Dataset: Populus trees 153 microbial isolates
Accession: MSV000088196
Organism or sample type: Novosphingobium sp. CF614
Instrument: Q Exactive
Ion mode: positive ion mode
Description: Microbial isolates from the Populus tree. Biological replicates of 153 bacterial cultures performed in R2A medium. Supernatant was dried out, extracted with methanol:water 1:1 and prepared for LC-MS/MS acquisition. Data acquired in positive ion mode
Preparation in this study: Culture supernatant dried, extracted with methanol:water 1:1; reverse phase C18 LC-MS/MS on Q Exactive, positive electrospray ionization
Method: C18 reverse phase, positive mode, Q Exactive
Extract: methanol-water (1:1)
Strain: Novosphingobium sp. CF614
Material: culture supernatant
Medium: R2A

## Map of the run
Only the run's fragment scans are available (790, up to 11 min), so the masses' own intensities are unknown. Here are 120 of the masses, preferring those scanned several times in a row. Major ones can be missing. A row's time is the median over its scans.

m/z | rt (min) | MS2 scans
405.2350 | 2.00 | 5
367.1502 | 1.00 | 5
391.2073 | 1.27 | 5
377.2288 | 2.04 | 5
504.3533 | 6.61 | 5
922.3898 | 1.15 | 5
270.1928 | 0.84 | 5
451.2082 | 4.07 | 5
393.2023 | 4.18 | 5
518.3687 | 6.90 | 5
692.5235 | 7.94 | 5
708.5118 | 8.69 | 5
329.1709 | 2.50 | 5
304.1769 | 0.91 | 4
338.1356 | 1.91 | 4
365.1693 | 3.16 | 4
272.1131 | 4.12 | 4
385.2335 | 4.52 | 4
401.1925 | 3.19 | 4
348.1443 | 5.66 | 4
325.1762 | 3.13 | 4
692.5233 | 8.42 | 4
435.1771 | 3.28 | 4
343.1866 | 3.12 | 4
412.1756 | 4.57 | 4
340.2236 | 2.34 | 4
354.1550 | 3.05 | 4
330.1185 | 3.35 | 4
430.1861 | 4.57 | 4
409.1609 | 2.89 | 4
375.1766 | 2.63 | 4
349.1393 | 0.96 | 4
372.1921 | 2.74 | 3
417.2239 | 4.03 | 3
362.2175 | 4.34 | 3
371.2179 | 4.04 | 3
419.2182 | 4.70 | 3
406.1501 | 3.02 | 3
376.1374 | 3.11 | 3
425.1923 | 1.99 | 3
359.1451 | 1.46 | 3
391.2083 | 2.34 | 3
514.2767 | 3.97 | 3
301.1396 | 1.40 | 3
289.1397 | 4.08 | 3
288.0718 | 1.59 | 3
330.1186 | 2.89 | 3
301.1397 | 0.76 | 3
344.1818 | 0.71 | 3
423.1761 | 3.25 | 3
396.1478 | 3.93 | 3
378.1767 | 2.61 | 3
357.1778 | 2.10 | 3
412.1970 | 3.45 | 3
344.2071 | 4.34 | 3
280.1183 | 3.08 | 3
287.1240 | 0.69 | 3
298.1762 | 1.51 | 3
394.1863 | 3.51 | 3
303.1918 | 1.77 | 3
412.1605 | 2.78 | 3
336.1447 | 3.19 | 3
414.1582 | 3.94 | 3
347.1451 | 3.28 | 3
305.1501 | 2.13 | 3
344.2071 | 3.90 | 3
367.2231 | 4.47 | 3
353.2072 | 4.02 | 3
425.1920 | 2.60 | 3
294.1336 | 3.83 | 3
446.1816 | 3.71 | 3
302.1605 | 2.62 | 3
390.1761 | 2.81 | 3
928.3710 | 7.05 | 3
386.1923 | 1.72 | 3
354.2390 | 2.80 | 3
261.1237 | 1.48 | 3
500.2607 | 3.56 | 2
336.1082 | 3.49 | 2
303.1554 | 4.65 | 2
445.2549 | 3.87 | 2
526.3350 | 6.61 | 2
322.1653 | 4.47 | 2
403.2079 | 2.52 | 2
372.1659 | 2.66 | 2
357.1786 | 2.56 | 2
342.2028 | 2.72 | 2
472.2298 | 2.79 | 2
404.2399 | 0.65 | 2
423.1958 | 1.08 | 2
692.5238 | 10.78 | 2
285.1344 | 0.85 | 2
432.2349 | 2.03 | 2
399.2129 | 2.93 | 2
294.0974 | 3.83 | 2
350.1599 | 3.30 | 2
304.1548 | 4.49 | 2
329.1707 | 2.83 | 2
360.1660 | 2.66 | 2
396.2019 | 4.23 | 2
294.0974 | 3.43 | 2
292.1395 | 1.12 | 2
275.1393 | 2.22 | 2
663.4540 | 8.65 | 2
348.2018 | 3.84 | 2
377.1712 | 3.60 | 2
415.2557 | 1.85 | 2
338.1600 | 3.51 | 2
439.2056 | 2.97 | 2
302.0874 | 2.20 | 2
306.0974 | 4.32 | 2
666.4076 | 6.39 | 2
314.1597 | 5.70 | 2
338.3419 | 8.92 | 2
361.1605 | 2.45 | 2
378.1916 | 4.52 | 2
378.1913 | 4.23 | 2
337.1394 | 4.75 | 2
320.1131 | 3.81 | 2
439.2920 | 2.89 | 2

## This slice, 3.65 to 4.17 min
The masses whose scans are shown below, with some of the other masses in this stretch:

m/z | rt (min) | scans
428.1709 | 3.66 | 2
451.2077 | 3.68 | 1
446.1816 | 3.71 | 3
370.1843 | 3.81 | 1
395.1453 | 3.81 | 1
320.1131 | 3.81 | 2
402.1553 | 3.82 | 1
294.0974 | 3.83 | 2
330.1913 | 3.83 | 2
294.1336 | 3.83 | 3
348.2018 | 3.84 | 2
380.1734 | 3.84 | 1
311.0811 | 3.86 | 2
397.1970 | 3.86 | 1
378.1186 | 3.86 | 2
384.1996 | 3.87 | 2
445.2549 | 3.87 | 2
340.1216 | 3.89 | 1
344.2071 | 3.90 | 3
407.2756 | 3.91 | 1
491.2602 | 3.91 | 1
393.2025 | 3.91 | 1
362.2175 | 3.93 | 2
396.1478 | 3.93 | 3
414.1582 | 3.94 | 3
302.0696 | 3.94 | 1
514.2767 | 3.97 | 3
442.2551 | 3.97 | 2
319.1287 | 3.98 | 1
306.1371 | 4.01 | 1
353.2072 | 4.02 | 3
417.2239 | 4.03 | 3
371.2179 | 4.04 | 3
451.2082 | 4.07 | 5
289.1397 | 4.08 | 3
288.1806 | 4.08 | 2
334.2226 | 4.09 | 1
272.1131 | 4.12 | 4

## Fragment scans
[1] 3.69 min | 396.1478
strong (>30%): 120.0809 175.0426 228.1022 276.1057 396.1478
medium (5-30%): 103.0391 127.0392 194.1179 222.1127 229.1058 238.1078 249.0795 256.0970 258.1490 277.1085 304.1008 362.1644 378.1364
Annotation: Ion formula C19H26NO6S+; adduct and structure open. This ion alone may not settle the call.
Fragment ions:
396.1478: precursor
378.1364: C19H24NO5S+ (loss of H2O)
304.1008: C16H18NO3S+ (loss of C3H8O3)
276.1057: C15H18NO2S+
258.1490: C16H20NO2+
256.0970: C15H14NO3+
249.0795: C10H17O5S+
238.1078: C12H16NO4+
228.1022: C14H14NO2+
222.1127: C12H16NO3+
194.1179: C11H16NO2+
175.0426: C7H11O3S+
127.0392: C6H7O3+
120.0809: C8H10N+
103.0391: C4H7O3+

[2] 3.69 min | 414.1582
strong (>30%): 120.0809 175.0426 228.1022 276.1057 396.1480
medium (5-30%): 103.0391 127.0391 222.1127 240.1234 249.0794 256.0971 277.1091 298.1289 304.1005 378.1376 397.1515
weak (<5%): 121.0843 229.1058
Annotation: Ion C19H28NO7S+, likely [M+H]+ of C19H27NO7S; structure open. Class: Carboxylic acids and derivatives.
Fragment ions:
396.1480: C19H26NO6S+ (loss of H2O)
378.1376: C19H24NO5S+ (loss of 2 H2O)
304.1005: C16H18NO3S+
298.1289: C14H20NO6+
276.1057: C15H18NO2S+
249.0794: C10H17O5S+
240.1234: C12H18NO4+
228.1022: C14H14NO2+
222.1127: C12H16NO3+
175.0426: C7H11O3S+
127.0391: C6H7O3+
120.0809: C8H10N+
103.0391: C4H7O3+

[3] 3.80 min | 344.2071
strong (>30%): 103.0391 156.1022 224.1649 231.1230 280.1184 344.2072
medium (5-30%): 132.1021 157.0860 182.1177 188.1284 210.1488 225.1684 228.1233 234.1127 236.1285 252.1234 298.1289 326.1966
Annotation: Ion C17H30NO6+, likely [M+H]+ of C17H29NO6; structure open.
Fragment ions:
344.2072: precursor
326.1966: C17H28NO5+ (loss of H2O)
231.1230: C11H19O5+
228.1233: C11H18NO4+
224.1649: C13H22NO2+
210.1488: C12H20NO2+
188.1284: C9H18NO3+
182.1177: C10H16NO2+
157.0860: C8H13O3+
156.1022: C8H14NO2+
132.1021: C6H14NO2+
103.0391: C4H7O3+

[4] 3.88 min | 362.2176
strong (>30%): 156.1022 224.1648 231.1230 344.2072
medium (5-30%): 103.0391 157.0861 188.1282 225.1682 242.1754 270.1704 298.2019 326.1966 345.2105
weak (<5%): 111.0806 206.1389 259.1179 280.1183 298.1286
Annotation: Ion C17H32NO7+, likely [M+H]+ of C17H31NO7; structure open. Class: Carboxylic acids and derivatives.
Fragment ions:
344.2072: C17H30NO6+ (loss of H2O)
326.1966: C17H28NO5+ (loss of 2 H2O)
298.2019: C16H28NO4+ (loss of CH2O2 + H2O)
270.1704: C14H24NO4+ (loss of C3H8O3)
259.1179: C12H19O6+
242.1754: C13H24NO3+
231.1230: C11H19O5+
224.1648: C13H22NO2+
188.1282: C9H18NO3+
157.0861: C8H13O3+
156.1022: C8H14NO2+
103.0391: C4H7O3+

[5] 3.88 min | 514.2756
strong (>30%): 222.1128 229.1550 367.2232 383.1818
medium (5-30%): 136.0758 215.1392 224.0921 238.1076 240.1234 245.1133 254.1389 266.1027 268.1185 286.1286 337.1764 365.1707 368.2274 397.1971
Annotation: Tentative formulas, best first: C24H40N3O9+, score 0.72. If right, neutral C24H39N3O9, [M+H]+. If C24H40N3O9+: assigned product ions: 397.1971 C19H29N2O7+, 383.1818 C18H27N2O7+, 367.2232 C19H31N2O5+, 365.1707 C18H25N2O6+, 337.1764 C17H25N2O5+, 286.1286 C13H20NO6+, 268.1185 C13H18NO5+, 266.1027 C13H16NO5+, 254.1389 C13H20NO4+, 245.1133 C10H17N2O5+, 240.1234 C12H18NO4+, 238.1076 C12H16NO4+, 229.1550 C11H21N2O3+, 224.0921 C11H14NO4+, 222.1128 C12H16NO3+, 215.1392 C10H19N2O3+, 136.0758 C8H10NO+.

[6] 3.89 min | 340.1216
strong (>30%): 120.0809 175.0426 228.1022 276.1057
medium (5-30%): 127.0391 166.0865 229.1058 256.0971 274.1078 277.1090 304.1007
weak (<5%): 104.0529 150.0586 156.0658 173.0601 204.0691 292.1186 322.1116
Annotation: Ion C16H22NO5S+, likely [M+H]+ of C16H21NO5S; structure open. Class: Carboxylic acids and derivatives.
Fragment ions:
304.1007: C16H18NO3S+ (loss of 2 H2O)
276.1057: C15H18NO2S+ (loss of CH2O2 + H2O)
274.1078: C15H16NO4+
256.0971: C15H14NO3+
228.1022: C14H14NO2+
175.0426: C7H11O3S+
173.0601: C11H9O2+
166.0865: C9H12NO2+
127.0391: C6H7O3+
120.0809: C8H10N+

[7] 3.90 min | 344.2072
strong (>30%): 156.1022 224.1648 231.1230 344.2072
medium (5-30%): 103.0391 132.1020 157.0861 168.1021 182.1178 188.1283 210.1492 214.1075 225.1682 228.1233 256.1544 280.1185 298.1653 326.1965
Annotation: Comes out with scan 4, and the two masses fit one molecule, C17H31NO7, as [M+H]+ there and [M+H-H2O]+ here. So this ion is probably C17H30NO6+.
Fragment ions:
344.2072: precursor
326.1965: C17H28NO5+ (loss of H2O)
298.1653: C15H24NO5+ (loss of C2H6O)
256.1544: C13H22NO4+ (loss of C4H8O2)
231.1230: C11H19O5+
228.1233: C11H18NO4+
224.1648: C13H22NO2+
214.1075: C10H16NO4+
210.1492: C12H20NO2+
188.1283: C9H18NO3+
182.1178: C10H16NO2+
168.1021: C9H14NO2+
157.0861: C8H13O3+
156.1022: C8H14NO2+
132.1020: C6H14NO2+
103.0391: C4H7O3+

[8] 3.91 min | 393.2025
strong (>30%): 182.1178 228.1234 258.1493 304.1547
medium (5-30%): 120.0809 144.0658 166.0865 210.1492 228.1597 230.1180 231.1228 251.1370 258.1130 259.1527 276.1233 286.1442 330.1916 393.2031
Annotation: Ion C20H29N2O6+, likely [M+H]+ of C20H28N2O6; structure open. A better scan would help confirm this.
Fragment ions:
393.2031: precursor
304.1547: C17H22NO4+ (loss of C3H7NO2)
286.1442: C17H20NO3+
276.1233: C15H18NO4+
258.1493: C16H20NO2+
258.1130: C15H16NO3+
230.1180: C14H16NO2+
228.1597: C12H22NO3+
228.1234: C11H18NO4+
210.1492: C12H20NO2+
182.1178: C10H16NO2+
166.0865: C9H12NO2+
144.0658: C6H10NO3+
120.0809: C8H10N+

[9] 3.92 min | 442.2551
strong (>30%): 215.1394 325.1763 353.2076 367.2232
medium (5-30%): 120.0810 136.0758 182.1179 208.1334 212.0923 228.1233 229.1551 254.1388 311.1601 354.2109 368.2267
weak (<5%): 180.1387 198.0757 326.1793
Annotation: Best ion formula, uncertain: C21H36N3O7+.
Fragment ions:
367.2232: C19H31N2O5+ (loss of C2H5NO2)
353.2076: C18H29N2O5+ (loss of C3H7NO2)
325.1763: C16H25N2O5+
311.1601: C15H23N2O5+
254.1388: C13H20NO4+
229.1551: C11H21N2O3+
228.1233: C11H18NO4+
215.1394: C10H19N2O3+
212.0923: C10H14NO4+
208.1334: C12H18NO2+
198.0757: C9H12NO4+
182.1179: C10H16NO2+
180.1387: C11H18NO+
136.0758: C8H10NO+
120.0810: C8H10N+

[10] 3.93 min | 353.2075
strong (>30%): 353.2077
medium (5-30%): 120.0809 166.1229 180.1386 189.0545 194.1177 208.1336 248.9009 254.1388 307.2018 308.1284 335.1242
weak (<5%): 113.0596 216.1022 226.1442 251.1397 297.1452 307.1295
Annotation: Best ion formula, uncertain: C18H29N2O5+. A better scan would help confirm this.
Fragment ions:
353.2077: precursor
307.2018: C17H27N2O3+ (loss of CH2O2)
297.1452: C14H21N2O5+ (loss of C4H8)
254.1388: C13H20NO4+ (loss of C5H9NO)
251.1397: C13H19N2O3+
226.1442: C12H20NO3+
208.1336: C12H18NO2+
194.1177: C11H16NO2+
189.0545: C11H9O3+
180.1386: C11H18NO+
166.1229: C10H16NO+
120.0809: C8H10N+
113.0596: C6H9O2+

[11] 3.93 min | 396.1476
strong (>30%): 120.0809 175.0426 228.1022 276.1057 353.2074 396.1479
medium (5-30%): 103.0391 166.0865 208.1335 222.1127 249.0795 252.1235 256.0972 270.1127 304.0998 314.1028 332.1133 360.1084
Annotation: This mass peaks at the same time as that of scan 2, and the two masses fit one molecule, C19H27NO7S, as [M+H]+ there and [M+H-H2O]+ here. That would make the ion C19H26NO6S+.
Fragment ions:
396.1479: precursor
332.1133: C17H18NO6+
314.1028: C17H16NO5+
304.0998: C16H18NO3S+ (loss of C3H8O3)
276.1057: C15H18NO2S+
270.1127: C16H16NO3+
256.0972: C15H14NO3+
252.1235: C13H18NO4+
249.0795: C10H17O5S+
228.1022: C14H14NO2+
222.1127: C12H16NO3+
208.1335: C12H18NO2+
175.0426: C7H11O3S+
166.0865: C9H12NO2+
120.0809: C8H10N+
103.0391: C4H7O3+

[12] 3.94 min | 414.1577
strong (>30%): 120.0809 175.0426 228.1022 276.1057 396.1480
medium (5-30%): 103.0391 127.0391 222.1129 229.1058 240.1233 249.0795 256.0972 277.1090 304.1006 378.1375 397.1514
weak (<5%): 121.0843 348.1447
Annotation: Ion C19H28NO7S+, likely [M+H]+ of C19H27NO7S; structure open. Class: Carboxylic acids and derivatives.
Fragment ions:
396.1480: C19H26NO6S+ (loss of H2O)
378.1375: C19H24NO5S+ (loss of 2 H2O)
348.1447: C18H22NO6+
304.1006: C16H18NO3S+
276.1057: C15H18NO2S+
249.0795: C10H17O5S+
240.1233: C12H18NO4+
228.1022: C14H14NO2+
222.1129: C12H16NO3+
175.0426: C7H11O3S+
127.0391: C6H7O3+
120.0809: C8H10N+
103.0391: C4H7O3+

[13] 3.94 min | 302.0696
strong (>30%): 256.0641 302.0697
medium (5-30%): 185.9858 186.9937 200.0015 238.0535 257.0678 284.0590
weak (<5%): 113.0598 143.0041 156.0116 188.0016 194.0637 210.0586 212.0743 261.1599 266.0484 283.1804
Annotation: Ion C12H16NO6S+, likely [M+H]+ of C12H15NO6S; structure open.
Fragment ions:
302.0697: precursor
284.0590: C12H14NO5S+ (loss of H2O)
256.0641: C11H14NO4S+ (loss of CH2O2)
238.0535: C11H12NO3S+ (loss of CH2O2 + H2O)
212.0743: C10H14NO2S+ (loss of C2H2O4)
210.0586: C10H12NO2S+ (loss of C2H4O4)
200.0015: C7H6NO4S+
185.9858: C6H4NO4S+

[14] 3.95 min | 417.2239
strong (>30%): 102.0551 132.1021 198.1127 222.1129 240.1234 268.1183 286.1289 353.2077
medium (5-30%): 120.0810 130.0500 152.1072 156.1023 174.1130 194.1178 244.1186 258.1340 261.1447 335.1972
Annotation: Ion C19H33N2O8+, likely [M+H]+ of C19H32N2O8; structure open. A better scan would help confirm this.
Fragment ions:
353.2077: C18H29N2O5+ (loss of CH2O2 + H2O)
335.1972: C18H27N2O4+
286.1289: C13H20NO6+
268.1183: C13H18NO5+
261.1447: C11H21N2O5+
258.1340: C12H20NO5+
244.1186: C11H18NO5+
240.1234: C12H18NO4+
222.1129: C12H16NO3+
198.1127: C10H16NO3+
194.1178: C11H16NO2+
174.1130: C8H16NO3+
156.1023: C8H14NO2+
152.1072: C9H14NO+
132.1021: C6H14NO2+
130.0500: C5H8NO3+
120.0810: C8H10N+
102.0551: C4H8NO2+

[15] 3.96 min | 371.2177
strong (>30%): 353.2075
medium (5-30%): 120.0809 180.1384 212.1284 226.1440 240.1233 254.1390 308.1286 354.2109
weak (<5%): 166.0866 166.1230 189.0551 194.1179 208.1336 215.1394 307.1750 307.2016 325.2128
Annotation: Ion C18H31N2O6+, likely [M+H]+ of C18H30N2O6; structure open.
Fragment ions:
353.2075: C18H29N2O5+ (loss of H2O)
254.1390: C13H20NO4+
240.1233: C12H18NO4+
226.1440: C12H20NO3+
212.1284: C11H18NO3+
208.1336: C12H18NO2+
189.0551: C11H9O3+
180.1384: C11H18NO+
166.0866: C9H12NO2+
120.0809: C8H10N+

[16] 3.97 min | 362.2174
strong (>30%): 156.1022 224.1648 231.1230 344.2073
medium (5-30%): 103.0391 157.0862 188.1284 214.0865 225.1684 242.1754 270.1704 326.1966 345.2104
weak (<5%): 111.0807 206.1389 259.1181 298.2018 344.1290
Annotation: Ion C17H32NO7+, likely [M+H]+ of C17H31NO7; structure open.
Fragment ions:
344.2073: C17H30NO6+ (loss of H2O)
326.1966: C17H28NO5+ (loss of 2 H2O)
270.1704: C14H24NO4+ (loss of C3H8O3)
242.1754: C13H24NO3+
231.1230: C11H19O5+
224.1648: C13H22NO2+
188.1284: C9H18NO3+
157.0862: C8H13O3+
156.1022: C8H14NO2+
103.0391: C4H7O3+

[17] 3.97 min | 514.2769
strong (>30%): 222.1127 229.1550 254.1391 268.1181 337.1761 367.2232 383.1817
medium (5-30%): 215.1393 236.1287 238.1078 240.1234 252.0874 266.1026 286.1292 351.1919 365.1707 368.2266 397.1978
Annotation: Tentative formulas, best first: C25H44N3O4S2+, score 0.58. If right, neutral C25H43N3O4S2, [M+H]+. If C25H44N3O4S2+: peaks explained: 397.1978 C20H33N2O2S2+, 383.1817 C19H31N2O2S2+, 367.2232 C20H35N2S2+, 365.1707 C19H29N2OS2+, 351.1919 C19H31N2S2+, 337.1761 C18H29N2S2+, 286.1292 C14H24NOS2+, 268.1181 C14H22NS2+, 266.1026 C14H20NS2+, 254.1391 C13H20NO4+, 252.0874 C13H18NS2+, 240.1234 C12H18NO4+, 238.1078 C12H16NO4+, 236.1287 C13H18NO3+, 229.1550 C11H21N2O3+, 222.1127 C12H16NO3+, 215.1393 C10H19N2O3+.

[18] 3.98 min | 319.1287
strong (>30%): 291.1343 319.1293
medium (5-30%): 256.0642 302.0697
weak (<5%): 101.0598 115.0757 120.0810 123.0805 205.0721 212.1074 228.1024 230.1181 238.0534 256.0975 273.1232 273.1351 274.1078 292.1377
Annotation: Tentative formulas, best first: C16H19N2O5+, score 0.83. If right, neutral C16H18N2O5, [M+H]+. If C16H19N2O5+: assigned ions: 291.1343 C15H19N2O4+, 274.1078 C15H16NO4+, 256.0975 C15H14NO3+, 120.0810 C8H10N+. Losses from the precursor: CO to 291.1343.

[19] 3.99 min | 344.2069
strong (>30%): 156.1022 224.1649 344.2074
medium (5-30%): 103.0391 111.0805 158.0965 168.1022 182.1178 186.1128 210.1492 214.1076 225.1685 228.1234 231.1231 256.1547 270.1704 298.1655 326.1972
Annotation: Comes out with scan 4, and the two masses fit one molecule, C17H31NO7, as [M+H]+ there and [M+H-H2O]+ here. So this ion is probably C17H30NO6+.
Fragment ions:
344.2074: precursor
326.1972: C17H28NO5+ (loss of H2O)
298.1655: C15H24NO5+ (loss of C2H6O)
270.1704: C14H24NO4+ (loss of C3H6O2)
256.1547: C13H22NO4+ (loss of C4H8O2)
231.1231: C11H19O5+
228.1234: C11H18NO4+
224.1649: C13H22NO2+
214.1076: C10H16NO4+
210.1492: C12H20NO2+
186.1128: C9H16NO3+
182.1178: C10H16NO2+
168.1022: C9H14NO2+
158.0965: C11H12N+
156.1022: C8H14NO2+
111.0805: C7H11O+
103.0391: C4H7O3+

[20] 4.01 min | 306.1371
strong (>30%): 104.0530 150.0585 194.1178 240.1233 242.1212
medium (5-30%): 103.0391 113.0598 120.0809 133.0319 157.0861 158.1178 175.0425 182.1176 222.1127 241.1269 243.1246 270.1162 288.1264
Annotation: Ion C13H24NO5S+, likely [M+H]+ of C13H23NO5S; structure open.
Fragment ions:
288.1264: C13H22NO4S+ (loss of H2O)
270.1162: C13H20NO3S+ (loss of 2 H2O)
242.1212: C12H20NO2S+ (loss of CH2O2 + H2O)
240.1233: C12H18NO4+
222.1127: C12H16NO3+
194.1178: C11H16NO2+
182.1176: C10H16NO2+
175.0425: C7H11O3S+
158.1178: C8H16NO2+
157.0861: C8H13O3+
150.0585: C5H12NO2S+
133.0319: C5H9O2S+
120.0809: C8H10N+
113.0598: C6H9O2+
104.0530: C4H10NS+
103.0391: C4H7O3+
Possible structures for C13H23NO5S [M+H]+ (probability):
CSCCC(NC(=O)CCCCCCC(=O)O)C(=O)O (in silico) (0.08)
CSCCC(NC(=O)C(CC(=O)O)CC(C)C)C(=O)O (in silico) (0.04)
CSCCC(NC(=O)CC(CC(C)C)C(=O)O)C(=O)O (in silico) (0.04)
something else (0.84)

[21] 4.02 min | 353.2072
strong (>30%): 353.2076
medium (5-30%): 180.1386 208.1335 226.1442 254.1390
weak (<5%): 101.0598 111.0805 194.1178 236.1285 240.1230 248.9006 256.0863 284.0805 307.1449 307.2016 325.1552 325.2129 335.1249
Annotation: Best ion formula, uncertain: C18H29N2O5+.
Fragment ions:
353.2076: precursor
325.2129: C17H29N2O4+ (loss of CO)
307.2016: C17H27N2O3+ (loss of CH2O2)
254.1390: C13H20NO4+ (loss of C5H9NO)
240.1230: C12H18NO4+
236.1285: C13H18NO3+
226.1442: C12H20NO3+
208.1335: C12H18NO2+
194.1178: C11H16NO2+
180.1386: C11H18NO+
111.0805: C7H11O+
101.0598: C5H9O2+

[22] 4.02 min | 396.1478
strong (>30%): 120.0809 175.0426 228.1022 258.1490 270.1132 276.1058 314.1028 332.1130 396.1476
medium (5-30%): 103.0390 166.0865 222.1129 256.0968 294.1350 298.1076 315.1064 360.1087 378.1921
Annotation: This mass peaks at the same time as that of scan 2, and together they fit one molecule, C19H27NO7S, as [M+H]+ there and [M+H-H2O]+ here. So this ion is probably C19H26NO6S+.
Fragment ions:
396.1476: precursor
332.1130: C17H18NO6+
315.1064: C18H19O3S+
314.1028: C17H16NO5+
298.1076: C17H16NO4+
294.1350: C15H20NO5+
276.1058: C15H18NO2S+
270.1132: C16H16NO3+
258.1490: C16H20NO2+
256.0968: C15H14NO3+
228.1022: C14H14NO2+
222.1129: C12H16NO3+
175.0426: C7H11O3S+
166.0865: C9H12NO2+
120.0809: C8H10N+
103.0390: C4H7O3+

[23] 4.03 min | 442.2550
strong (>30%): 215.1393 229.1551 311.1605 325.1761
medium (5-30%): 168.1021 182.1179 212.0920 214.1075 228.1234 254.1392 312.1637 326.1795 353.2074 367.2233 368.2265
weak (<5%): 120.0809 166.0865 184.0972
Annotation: Ion C21H36N3O7+, likely [M+H]+ of C21H35N3O7; structure open.
Fragment ions:
367.2233: C19H31N2O5+ (loss of C2H5NO2)
353.2074: C18H29N2O5+ (loss of C3H7NO2)
325.1761: C16H25N2O5+
311.1605: C15H23N2O5+
254.1392: C13H20NO4+
229.1551: C11H21N2O3+
228.1234: C11H18NO4+
215.1393: C10H19N2O3+
214.1075: C10H16NO4+
212.0920: C10H14NO4+
184.0972: C9H14NO3+
182.1179: C10H16NO2+
168.1021: C9H14NO2+

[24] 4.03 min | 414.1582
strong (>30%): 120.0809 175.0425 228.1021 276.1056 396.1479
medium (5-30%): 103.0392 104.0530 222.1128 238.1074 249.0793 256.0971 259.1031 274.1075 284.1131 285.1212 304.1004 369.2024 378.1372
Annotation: Ion C19H28NO7S+, likely [M+H]+ of C19H27NO7S; structure open.
Fragment ions:
396.1479: C19H26NO6S+ (loss of H2O)
378.1372: C19H24NO5S+ (loss of 2 H2O)
304.1004: C16H18NO3S+
285.1212: C13H19NO6+•
284.1131: C13H18NO6+
276.1056: C15H18NO2S+
274.1075: C15H16NO4+
259.1031: C15H17NOS+•
249.0793: C10H17O5S+
238.1074: C12H16NO4+
228.1021: C14H14NO2+
222.1128: C12H16NO3+
175.0425: C7H11O3S+
120.0809: C8H10N+
104.0530: C4H10NS+
103.0392: C4H7O3+

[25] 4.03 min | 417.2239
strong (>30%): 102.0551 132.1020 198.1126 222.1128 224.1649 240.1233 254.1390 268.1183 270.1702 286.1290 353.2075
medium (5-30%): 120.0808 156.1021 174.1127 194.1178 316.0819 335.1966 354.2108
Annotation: Ion C19H33N2O8+, likely [M+H]+ of C19H32N2O8; structure open. A better scan would help confirm this.
Fragment ions:
353.2075: C18H29N2O5+ (loss of CH2O2 + H2O)
335.1966: C18H27N2O4+
286.1290: C13H20NO6+
270.1702: C14H24NO4+
268.1183: C13H18NO5+
254.1390: C13H20NO4+
240.1233: C12H18NO4+
224.1649: C13H22NO2+
222.1128: C12H16NO3+
198.1126: C10H16NO3+
194.1178: C11H16NO2+
174.1127: C8H16NO3+
156.1021: C8H14NO2+
132.1020: C6H14NO2+
120.0808: C8H10N+
102.0551: C4H8NO2+

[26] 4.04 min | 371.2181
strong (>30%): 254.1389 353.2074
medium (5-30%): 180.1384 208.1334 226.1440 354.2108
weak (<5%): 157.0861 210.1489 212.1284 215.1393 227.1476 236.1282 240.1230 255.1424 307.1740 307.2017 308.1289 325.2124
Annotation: Ion C18H31N2O6+, likely [M+H]+ of C18H30N2O6; structure open.
Fragment ions:
353.2074: C18H29N2O5+ (loss of H2O)
254.1389: C13H20NO4+
226.1440: C12H20NO3+
215.1393: C10H19N2O3+
208.1334: C12H18NO2+
180.1384: C11H18NO+

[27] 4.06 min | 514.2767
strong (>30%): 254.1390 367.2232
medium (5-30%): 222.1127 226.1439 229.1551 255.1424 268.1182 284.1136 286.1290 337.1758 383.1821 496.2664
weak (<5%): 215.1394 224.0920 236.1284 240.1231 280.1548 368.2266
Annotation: Tentative formulas, best first: C25H44N3O4S2+, score 0.63. If right, neutral C25H43N3O4S2, [M+H]+. If C25H44N3O4S2+: peaks explained: 496.2664 C25H42N3O3S2+, 383.1821 C19H31N2O2S2+, 367.2232 C20H35N2S2+, 337.1758 C18H29N2S2+, 286.1290 C14H24NOS2+, 284.1136 C14H22NOS2+, 280.1548 C15H22NO4+, 268.1182 C14H22NS2+, 254.1390 C13H20NO4+, 240.1231 C12H18NO4+, 236.1284 C13H18NO3+, 229.1551 C11H21N2O3+, 226.1439 C12H20NO3+, 222.1127 C12H16NO3+, 215.1394 C10H19N2O3+.

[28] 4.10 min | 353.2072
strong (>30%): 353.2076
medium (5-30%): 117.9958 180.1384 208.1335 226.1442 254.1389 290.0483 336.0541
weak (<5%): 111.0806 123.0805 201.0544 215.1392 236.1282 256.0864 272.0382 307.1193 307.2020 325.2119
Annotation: Best ion formula, uncertain: C18H29N2O5+.
Fragment ions:
353.2076: precursor
325.2119: C17H29N2O4+ (loss of CO)
307.2020: C17H27N2O3+ (loss of CH2O2)
254.1389: C13H20NO4+ (loss of C5H9NO)
236.1282: C13H18NO3+
226.1442: C12H20NO3+
215.1392: C10H19N2O3+
208.1335: C12H18NO2+
180.1384: C11H18NO+
123.0805: C8H11O+
111.0806: C7H11O+

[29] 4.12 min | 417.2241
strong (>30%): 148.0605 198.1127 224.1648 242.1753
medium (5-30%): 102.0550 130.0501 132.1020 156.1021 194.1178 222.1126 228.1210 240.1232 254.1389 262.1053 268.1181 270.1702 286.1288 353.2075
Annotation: Ion C19H33N2O8+, likely [M+H]+ of C19H32N2O8; structure open. A better scan would help confirm this.
Fragment ions:
353.2075: C18H29N2O5+ (loss of CH2O2 + H2O)
286.1288: C13H20NO6+
270.1702: C14H24NO4+
268.1181: C13H18NO5+
254.1389: C13H20NO4+
242.1753: C13H24NO3+
240.1232: C12H18NO4+
224.1648: C13H22NO2+
222.1126: C12H16NO3+
198.1127: C10H16NO3+
194.1178: C11H16NO2+
156.1021: C8H14NO2+
148.0605: C5H10NO4+
132.1020: C6H14NO2+
130.0501: C5H8NO3+
102.0550: C4H8NO2+

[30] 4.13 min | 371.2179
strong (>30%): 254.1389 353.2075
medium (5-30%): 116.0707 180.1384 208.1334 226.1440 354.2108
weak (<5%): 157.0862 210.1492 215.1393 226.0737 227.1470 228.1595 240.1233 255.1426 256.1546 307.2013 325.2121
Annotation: Ion C18H31N2O6+, likely [M+H]+ of C18H30N2O6; structure open. Class: Carboxylic acids and derivatives.
Fragment ions:
353.2075: C18H29N2O5+ (loss of H2O)
254.1389: C13H20NO4+
226.1440: C12H20NO3+
215.1393: C10H19N2O3+
208.1334: C12H18NO2+
180.1384: C11H18NO+
116.0707: C5H10NO2+

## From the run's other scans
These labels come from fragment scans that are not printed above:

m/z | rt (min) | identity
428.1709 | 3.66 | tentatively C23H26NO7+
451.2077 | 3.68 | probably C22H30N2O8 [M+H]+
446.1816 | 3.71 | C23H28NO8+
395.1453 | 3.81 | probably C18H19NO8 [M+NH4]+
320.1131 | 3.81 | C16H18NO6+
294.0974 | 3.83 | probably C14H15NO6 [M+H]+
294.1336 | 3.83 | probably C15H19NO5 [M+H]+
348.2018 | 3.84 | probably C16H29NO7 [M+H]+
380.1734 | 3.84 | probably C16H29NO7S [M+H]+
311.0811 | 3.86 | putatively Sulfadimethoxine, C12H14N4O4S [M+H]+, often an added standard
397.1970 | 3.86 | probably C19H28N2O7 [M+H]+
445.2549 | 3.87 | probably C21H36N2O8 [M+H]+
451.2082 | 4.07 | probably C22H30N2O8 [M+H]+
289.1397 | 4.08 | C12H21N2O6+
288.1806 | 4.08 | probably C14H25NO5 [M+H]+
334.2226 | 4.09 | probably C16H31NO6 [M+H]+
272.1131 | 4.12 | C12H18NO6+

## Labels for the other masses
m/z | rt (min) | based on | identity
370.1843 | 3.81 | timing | probably [M+Na]+ of the molecule that gives 348.2018 (C16H29NO7)
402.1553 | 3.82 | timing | probably [M+Na]+ of the molecule that gives 380.1734 (C16H29NO7S)
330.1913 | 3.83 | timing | probably [M+H-H2O]+ of the molecule that gives 348.2018 (C16H29NO7)
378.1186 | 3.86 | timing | probably [M+H]+ of the molecule that gives 395.1453 (C18H19NO8)
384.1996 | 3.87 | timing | probably [M+Na]+ of the molecule that gives 362.2175 (C17H31NO7)
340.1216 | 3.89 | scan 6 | probably C16H21NO5S [M+H]+
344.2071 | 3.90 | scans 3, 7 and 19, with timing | probably [M+H-H2O]+ of the molecule that gives 362.2175 (C17H31NO7)
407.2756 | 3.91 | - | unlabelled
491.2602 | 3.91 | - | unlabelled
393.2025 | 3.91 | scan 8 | probably C20H28N2O6 [M+H]+
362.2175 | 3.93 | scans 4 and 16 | probably C17H31NO7 [M+H]+
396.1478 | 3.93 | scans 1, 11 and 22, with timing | probably [M+H-H2O]+ of the molecule that gives 414.1582 (C19H27NO7S)
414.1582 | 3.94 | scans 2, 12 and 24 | probably C19H27NO7S [M+H]+
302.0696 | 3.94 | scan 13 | probably C12H15NO6S [M+H]+
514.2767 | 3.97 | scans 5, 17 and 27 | unlabelled
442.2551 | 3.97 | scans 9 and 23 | probably C21H35N3O7 [M+H]+
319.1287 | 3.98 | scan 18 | unlabelled
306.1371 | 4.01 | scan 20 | probably C13H23NO5S [M+H]+
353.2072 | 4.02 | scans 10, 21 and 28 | tentatively C18H29N2O5+
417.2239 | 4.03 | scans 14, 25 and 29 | probably C19H32N2O8 [M+H]+
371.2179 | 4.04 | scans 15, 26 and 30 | probably C18H30N2O6 [M+H]+

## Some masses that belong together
- At 3.81 min, 2 masses probably come from one molecule, C18H19NO8: 395.1453 [M+NH4]+ and 378.1186 [M+H]+.
- At 3.84 min, 3 masses probably come from one molecule, C16H29NO7: 348.2018 [M+H]+, 370.1843 [M+Na]+ and 330.1913 [M+H-H2O]+.
- At 3.84 min, 2 masses probably come from one molecule, C16H29NO7S: 380.1734 [M+H]+ and 402.1553 [M+Na]+.
- At 3.93 min, 3 masses probably come from one molecule, C17H31NO7: 362.2175 [M+H]+, 384.1996 [M+Na]+ and 344.2071 [M+H-H2O]+.
- At 3.94 min, 2 masses probably come from one molecule, C19H27NO7S: 414.1582 [M+H]+ and 396.1478 [M+H-H2O]+.